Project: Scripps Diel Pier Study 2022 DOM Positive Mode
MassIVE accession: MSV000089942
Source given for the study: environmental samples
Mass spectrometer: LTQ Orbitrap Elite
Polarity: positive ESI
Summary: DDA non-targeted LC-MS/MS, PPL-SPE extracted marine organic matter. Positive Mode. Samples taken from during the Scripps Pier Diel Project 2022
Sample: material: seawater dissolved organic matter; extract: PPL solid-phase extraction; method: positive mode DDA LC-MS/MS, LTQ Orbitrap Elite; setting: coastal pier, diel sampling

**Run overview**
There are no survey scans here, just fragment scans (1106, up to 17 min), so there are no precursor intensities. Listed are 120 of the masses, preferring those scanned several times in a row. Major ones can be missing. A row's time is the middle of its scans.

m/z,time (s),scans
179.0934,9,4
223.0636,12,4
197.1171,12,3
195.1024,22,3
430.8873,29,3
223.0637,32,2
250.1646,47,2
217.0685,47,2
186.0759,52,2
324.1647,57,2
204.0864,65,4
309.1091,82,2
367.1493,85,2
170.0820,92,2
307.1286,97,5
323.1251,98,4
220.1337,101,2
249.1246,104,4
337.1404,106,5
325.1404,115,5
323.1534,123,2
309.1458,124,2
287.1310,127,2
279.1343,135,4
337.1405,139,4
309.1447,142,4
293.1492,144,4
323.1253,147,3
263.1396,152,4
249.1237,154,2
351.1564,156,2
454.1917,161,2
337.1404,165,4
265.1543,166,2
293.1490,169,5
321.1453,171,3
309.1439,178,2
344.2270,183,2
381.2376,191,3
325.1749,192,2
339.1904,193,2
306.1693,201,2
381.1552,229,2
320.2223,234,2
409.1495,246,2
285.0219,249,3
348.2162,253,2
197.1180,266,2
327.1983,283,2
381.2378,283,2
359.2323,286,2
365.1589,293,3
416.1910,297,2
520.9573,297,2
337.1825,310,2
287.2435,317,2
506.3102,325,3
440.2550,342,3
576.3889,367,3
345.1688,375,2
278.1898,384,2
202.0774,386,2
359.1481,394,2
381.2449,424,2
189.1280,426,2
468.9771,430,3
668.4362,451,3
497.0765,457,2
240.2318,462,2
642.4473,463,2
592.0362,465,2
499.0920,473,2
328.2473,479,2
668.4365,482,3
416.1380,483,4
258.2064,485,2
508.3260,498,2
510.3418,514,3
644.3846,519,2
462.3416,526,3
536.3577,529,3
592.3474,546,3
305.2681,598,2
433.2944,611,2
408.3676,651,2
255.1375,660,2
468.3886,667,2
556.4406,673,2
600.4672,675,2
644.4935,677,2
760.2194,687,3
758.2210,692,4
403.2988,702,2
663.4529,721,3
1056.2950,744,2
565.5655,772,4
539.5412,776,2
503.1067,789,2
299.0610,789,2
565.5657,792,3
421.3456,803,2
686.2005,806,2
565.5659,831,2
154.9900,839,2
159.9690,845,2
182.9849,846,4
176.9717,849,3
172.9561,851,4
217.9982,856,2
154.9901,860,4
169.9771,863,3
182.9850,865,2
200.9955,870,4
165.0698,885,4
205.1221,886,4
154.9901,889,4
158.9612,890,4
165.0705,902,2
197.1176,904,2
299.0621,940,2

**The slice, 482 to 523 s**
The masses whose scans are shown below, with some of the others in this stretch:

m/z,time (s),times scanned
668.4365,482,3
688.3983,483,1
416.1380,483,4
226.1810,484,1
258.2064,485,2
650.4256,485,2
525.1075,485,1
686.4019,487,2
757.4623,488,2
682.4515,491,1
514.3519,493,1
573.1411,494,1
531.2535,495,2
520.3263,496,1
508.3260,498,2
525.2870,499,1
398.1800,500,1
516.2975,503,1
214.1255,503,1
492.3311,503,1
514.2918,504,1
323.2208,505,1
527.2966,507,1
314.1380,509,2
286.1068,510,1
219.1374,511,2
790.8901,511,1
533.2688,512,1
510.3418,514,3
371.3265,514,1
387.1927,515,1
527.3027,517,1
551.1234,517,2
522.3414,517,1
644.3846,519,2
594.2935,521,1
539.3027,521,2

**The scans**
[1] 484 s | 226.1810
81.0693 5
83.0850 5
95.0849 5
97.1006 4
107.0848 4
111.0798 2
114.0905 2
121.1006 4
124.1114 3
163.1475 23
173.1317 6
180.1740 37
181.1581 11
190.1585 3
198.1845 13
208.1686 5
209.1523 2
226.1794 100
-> Mass differences fit CO to 198.1845, CH3NO to 181.1581, CH2O2 to 180.1740. Low-mass fragments fit 163.1475 C12H19+, 124.1114 C8H14N+, 121.1006 C9H13+, 114.0905 C6H12NO+, 111.0798 C7H11O+, 107.0848 C8H11+, 97.1006 C7H13+, 95.0849 C7H11+, 83.0850 C6H11+, 81.0693 C6H9+.

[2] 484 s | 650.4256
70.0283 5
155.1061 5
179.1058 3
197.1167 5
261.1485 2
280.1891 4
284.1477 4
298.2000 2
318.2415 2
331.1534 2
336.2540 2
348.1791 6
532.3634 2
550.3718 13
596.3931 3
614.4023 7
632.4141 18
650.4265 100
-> Ion formula probably C36H60NO9+. Another ion of the same compound would help confirm this. Confidence 0.52.
Assigned peaks:
70.0283 = C3H4NO+
155.1061 = C9H15O2+
179.1058 = C11H15O2+
197.1167 = C11H17O3+
280.1891 = C16H26NO3+
284.1477 = C14H22NO5+
298.2000 = C16H28NO4+
318.2415 = C20H32NO2+
331.1534 = C19H23O5+
348.1791 = C19H26NO5+
550.3718 = C31H52NO7+
596.3931 = C36H54NO6+ (loss of 3 H2O)
614.4023 = C36H56NO7+ (loss of 2 H2O)
632.4141 = C36H58NO8+ (loss of H2O)
650.4265 = precursor

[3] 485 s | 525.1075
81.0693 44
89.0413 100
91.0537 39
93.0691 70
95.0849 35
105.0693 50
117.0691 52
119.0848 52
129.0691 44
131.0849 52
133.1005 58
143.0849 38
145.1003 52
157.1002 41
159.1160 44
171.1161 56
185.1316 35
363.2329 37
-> Low-mass fragments fit 171.1161 C13H15+, 159.1160 C12H15+, 157.1002 C12H13+, 145.1003 C11H13+, 143.0849 C11H11+, 133.1005 C10H13+, 131.0849 C10H11+, 129.0691 C10H9+, 119.0848 C9H11+, 117.0691 C9H9+, 105.0693 C8H9+, 95.0849 C7H11+, 93.0691 C7H9+, 91.0537 C7H7+, 81.0693 C6H9+. Often a marker: 91.0537 (benzyl or tropylium); isomers are possible.

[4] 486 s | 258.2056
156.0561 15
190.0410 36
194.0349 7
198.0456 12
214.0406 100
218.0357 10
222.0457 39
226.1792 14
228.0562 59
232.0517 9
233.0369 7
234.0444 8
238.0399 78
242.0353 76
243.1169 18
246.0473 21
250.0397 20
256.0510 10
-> Ion formula C14H28NO3+; adduct and structure open. A better scan would help confirm this.

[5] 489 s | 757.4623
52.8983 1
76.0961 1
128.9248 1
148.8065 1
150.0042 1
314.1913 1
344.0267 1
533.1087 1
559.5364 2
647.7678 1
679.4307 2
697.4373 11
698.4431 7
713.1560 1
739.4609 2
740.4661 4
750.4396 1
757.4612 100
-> Ion formula probably C42H65N2O10+. A better scan would help confirm this.

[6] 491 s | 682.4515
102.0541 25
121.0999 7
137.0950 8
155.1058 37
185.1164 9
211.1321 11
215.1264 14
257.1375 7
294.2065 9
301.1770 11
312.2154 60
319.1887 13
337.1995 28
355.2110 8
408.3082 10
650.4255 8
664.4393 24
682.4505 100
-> Mass differences fit H2O to 664.4393. Low-mass fragments fit 155.1058 C9H15O2+, 137.0950 C9H13O+, 102.0541 C4H8NO2+.

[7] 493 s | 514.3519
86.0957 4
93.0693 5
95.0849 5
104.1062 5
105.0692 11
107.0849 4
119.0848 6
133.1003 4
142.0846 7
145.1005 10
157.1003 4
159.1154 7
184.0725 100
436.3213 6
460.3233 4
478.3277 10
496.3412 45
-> Mass differences fit H2O to 496.3412. Low-mass fragments fit 145.1005 C11H13+, 119.0848 C9H11+, 105.0692 C8H9+, 104.1062 C5H14NO+, 95.0849 C7H11+, 93.0693 C7H9+.

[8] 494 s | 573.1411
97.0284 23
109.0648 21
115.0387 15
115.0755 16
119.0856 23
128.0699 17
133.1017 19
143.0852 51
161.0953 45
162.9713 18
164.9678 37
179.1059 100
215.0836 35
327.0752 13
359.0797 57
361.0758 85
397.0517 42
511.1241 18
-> Low-mass fragments fit 143.0852 C11H11+, 128.0699 C6H10NO2+, 115.0387 C5H7O3+, 109.0648 C7H9O+, 97.0284 C5H5O2+.

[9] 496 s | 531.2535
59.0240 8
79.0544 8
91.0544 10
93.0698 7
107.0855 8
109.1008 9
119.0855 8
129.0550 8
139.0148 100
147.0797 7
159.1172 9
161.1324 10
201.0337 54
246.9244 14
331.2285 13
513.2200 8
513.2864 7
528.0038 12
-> Low-mass fragments fit 119.0855 C9H11+, 109.1008 C8H13+, 107.0855 C8H11+, 93.0698 C7H9+, 91.0544 C7H7+, 79.0544 C6H7+.

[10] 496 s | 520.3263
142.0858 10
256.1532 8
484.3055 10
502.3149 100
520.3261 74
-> Ion formula probably C29H46NO7+. Confidence 0.85.
Assigned peaks:
142.0858 = C7H12NO2+
256.1532 = C13H22NO4+
502.3149 = C29H44NO6+ (loss of H2O)
520.3261 = precursor

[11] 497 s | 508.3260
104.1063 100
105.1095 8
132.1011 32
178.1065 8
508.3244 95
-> Likely CCC=CCC=CCC=CCC=CCC=CCC(=O)OCC(O)COC(OCC[N+](C)(C)C)C(=O)[O-] or a close isomer (C28H45NO7, [M+H]+). Confidence 0.71.
Assigned peaks:
104.1063 = C5H14NO+
132.1011 = C6H14NO2+
178.1065 = C7H16NO4+
508.3244 = precursor

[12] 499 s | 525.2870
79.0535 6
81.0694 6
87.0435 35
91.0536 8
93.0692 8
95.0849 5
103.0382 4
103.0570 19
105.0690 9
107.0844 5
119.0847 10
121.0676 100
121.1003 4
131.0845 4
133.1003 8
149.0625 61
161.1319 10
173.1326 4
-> Candidate ion formulas, none certain: C28H45O7S+ 0.85. The first would be C28H44O7S as [M+H]+. Under C28H45O7S+: fragments: 173.1326 C13H17+, 161.1319 C12H17+, 149.0625 C6H13O2S+, 133.1003 C10H13+, 131.0845 C10H11+, 121.1003 C9H13+, 121.0676 C5H13OS+, 119.0847 C9H11+, 107.0844 C8H11+, 105.0690 C8H9+, 103.0570 C5H11S+, 103.0382 C4H7O3+, 95.0849 C7H11+, 93.0692 C7H9+, 91.0536 C7H7+, 87.0435 C4H7O2+, 81.0694 C6H9+, 79.0535 C6H7+.

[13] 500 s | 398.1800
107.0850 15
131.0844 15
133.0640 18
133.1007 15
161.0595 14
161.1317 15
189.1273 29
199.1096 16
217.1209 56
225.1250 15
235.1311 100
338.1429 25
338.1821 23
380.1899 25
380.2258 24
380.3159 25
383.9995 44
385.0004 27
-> Low-mass fragments fit 161.1317 C12H17+, 133.1007 C10H13+, 131.0844 C10H11+, 107.0850 C8H11+.

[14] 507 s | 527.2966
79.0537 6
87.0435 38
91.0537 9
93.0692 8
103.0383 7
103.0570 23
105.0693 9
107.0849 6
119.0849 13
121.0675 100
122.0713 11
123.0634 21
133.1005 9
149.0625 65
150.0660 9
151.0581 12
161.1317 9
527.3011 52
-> Low-mass fragments fit 161.1317 C12H17+, 133.1005 C10H13+, 119.0849 C9H11+, 107.0849 C8H11+, 105.0693 C8H9+, 103.0383 C4H7O3+, 93.0692 C7H9+, 91.0537 C7H7+, 87.0435 C4H7O2+, 79.0537 C6H7+.

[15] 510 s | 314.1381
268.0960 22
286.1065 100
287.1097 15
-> [M+H]+ of C18H19NO4, probably Coumarin 314, CCOC(=O)c1cc2cc3c4c(c2oc1=O)CCCN4CCC3. Confidence 0.86. Likely class: Coumarins and derivatives.
Chance of each structure for C18H19NO4 [M+H]+:
0.86 Coumarin 314, CCOC(=O)c1cc2cc3c4c(c2oc1=O)CCCN4CCC3
0.14 none of these
Assigned peaks:
268.0960 = C16H14NO3+ (loss of C2H6O)
286.1065 = C16H16NO4+ (loss of C2H4)

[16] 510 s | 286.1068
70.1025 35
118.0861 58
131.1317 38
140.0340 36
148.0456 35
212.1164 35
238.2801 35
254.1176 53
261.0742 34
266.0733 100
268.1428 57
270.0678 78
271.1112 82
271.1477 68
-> Ion formula C16H16NO4+; adduct and structure open. A better scan would help confirm this.

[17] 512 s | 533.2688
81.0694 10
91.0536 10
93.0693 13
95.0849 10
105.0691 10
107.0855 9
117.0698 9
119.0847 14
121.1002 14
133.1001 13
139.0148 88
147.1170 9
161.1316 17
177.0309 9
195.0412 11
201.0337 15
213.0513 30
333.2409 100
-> Low-mass fragments fit 161.1316 C12H17+, 133.1001 C10H13+, 121.1002 C9H13+, 119.0847 C9H11+, 117.0698 C9H9+, 107.0855 C8H11+, 105.0691 C8H9+, 95.0849 C7H11+, 93.0693 C7H9+, 91.0536 C7H7+, 81.0694 C6H9+.

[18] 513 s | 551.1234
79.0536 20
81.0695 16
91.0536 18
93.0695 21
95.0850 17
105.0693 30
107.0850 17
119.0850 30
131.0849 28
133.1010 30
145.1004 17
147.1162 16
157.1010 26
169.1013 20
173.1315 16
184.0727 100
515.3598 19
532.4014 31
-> Low-mass fragments fit 173.1315 C13H17+, 157.1010 C12H13+, 147.1162 C11H15+, 145.1004 C11H13+, 133.1010 C10H13+, 131.0849 C10H11+, 119.0850 C9H11+, 107.0850 C8H11+, 105.0693 C8H9+, 95.0850 C7H11+, 93.0695 C7H9+, 91.0536 C7H7+, 81.0695 C6H9+, 79.0536 C6H7+. Often a marker: 91.0536 (benzyl or tropylium); isomers are possible.

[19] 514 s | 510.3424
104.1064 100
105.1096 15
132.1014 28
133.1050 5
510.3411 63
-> Likely LDGCC 18:4, CCC=CCC=CCC=CCC=CCCCCC(=O)OCC(O)COC(OCC[N+](C)(C)C)C(=O)[O-] or a close isomer (C28H47NO7, [M+H]+). Confidence 0.77.
Assigned peaks:
104.1064 = C5H14NO+
132.1014 = C6H14NO2+
510.3411 = precursor

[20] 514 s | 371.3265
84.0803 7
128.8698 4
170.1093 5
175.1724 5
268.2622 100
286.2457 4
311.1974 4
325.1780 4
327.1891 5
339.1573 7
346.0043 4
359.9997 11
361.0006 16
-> Ion formula probably C21H43N2O3+. Confidence 0.79.
Assigned peaks:
84.0803 = C5H10N+
268.2622 = C17H34NO+

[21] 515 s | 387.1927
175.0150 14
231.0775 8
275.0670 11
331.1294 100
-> Mass differences fit C4H8 to 331.1294. Candidate ion formulas, none certain: C19H32O6P+ 0.57; C24H28NaO3+ 0.18. The first would be C19H31O6P as [M+H]+. Under C19H32O6P+: fragments: 331.1294 C15H24O6P+, 275.0670 C11H16O6P+, 231.0775 C10H16O4P+, 175.0150 C6H8O4P+.

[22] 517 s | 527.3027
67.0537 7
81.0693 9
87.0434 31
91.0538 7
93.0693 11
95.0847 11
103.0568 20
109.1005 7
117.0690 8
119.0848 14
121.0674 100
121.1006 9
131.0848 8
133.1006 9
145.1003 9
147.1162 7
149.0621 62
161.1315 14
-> Candidate ion formulas, none certain: C28H47O7S+ 0.84. The first would be C28H46O7S as [M+H]+. Under C28H47O7S+: fragments: 161.1315 C12H17+, 149.0621 C6H13O2S+, 147.1162 C11H15+, 145.1003 C11H13+, 133.1006 C10H13+, 131.0848 C10H11+, 121.1006 C9H13+, 121.0674 C5H13OS+, 119.0848 C9H11+, 117.0690 C9H9+, 109.1005 C8H13+, 103.0568 C5H11S+, 95.0847 C7H11+, 93.0693 C7H9+, 91.0538 C7H7+, 87.0434 C4H7O2+, 81.0693 C6H9+, 67.0537 C5H7+.

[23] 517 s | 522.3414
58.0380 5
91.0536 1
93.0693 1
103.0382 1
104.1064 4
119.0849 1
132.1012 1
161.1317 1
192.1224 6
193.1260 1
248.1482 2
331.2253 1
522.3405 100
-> Low-mass fragments fit 161.1317 C12H17+, 132.1012 C6H14NO2+, 119.0849 C9H11+, 104.1064 C5H14NO+, 103.0382 C4H7O3+, 93.0693 C7H9+, 91.0536 C7H7+. Often a marker: 104.1064 (choline); isomers are possible.

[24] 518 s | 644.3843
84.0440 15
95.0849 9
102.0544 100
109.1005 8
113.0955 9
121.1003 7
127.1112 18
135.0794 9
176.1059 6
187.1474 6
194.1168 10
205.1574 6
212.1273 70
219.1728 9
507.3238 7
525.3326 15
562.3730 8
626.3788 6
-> Low-mass fragments fit 135.0794 C9H11O+, 127.1112 C8H15O+, 121.1003 C9H13+, 113.0955 C7H13O+, 109.1005 C8H13+, 102.0544 C4H8NO2+, 95.0849 C7H11+, 84.0440 C4H6NO+.

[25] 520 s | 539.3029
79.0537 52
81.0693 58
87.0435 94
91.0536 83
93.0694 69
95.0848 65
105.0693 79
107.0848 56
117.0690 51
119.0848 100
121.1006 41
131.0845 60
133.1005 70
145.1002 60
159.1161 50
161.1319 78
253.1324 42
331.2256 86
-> Low-mass fragments fit 161.1319 C12H17+, 159.1161 C12H15+, 145.1002 C11H13+, 133.1005 C10H13+, 131.0845 C10H11+, 121.1006 C9H13+, 119.0848 C9H11+, 117.0690 C9H9+, 107.0848 C8H11+, 105.0693 C8H9+, 95.0848 C7H11+, 93.0694 C7H9+, 91.0536 C7H7+, 87.0435 C4H7O2+, 81.0693 C6H9+, 79.0537 C6H7+. Often a marker: 91.0536 (benzyl or tropylium); isomers are possible. Candidate ion formulas, none certain: C29H47O7S+ 0.45.

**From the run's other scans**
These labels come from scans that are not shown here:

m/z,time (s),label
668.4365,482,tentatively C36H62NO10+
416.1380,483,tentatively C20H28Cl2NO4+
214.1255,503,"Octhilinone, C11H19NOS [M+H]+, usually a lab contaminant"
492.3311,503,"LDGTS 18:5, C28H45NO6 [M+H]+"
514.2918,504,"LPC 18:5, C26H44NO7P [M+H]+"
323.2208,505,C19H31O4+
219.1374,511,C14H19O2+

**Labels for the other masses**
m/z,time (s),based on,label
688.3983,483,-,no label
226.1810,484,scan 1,no label
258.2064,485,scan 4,probably C14H28NO3+
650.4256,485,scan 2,tentatively C36H60NO9+
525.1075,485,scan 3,no label
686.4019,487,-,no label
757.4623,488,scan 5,tentatively C42H65N2O10+
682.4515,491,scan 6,no label
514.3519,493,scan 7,no label
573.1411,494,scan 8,no label
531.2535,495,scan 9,no label
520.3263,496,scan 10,tentatively C29H46NO7+
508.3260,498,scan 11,"likely CCC=CCC=CCC=CCC=CCC=CCC(=O)OCC(O)COC(OCC[N+](C)(C)C)C(=O)[O-] or an isomer, C28H45NO7 [M+H]+"
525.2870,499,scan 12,no label
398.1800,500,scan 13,no label
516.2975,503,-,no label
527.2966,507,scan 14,no label
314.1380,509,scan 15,"likely Coumarin 314, C18H19NO4 [M+H]+, usually a lab contaminant"
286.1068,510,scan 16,probably C16H16NO4+
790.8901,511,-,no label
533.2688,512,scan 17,no label
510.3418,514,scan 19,"likely LDGCC 18:4 or an isomer, C28H47NO7 [M+H]+"
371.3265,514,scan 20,tentatively C21H43N2O3+
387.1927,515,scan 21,no label
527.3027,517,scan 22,no label
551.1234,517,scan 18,no label
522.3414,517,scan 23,no label
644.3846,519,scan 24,no label
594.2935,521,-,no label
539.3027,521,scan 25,no label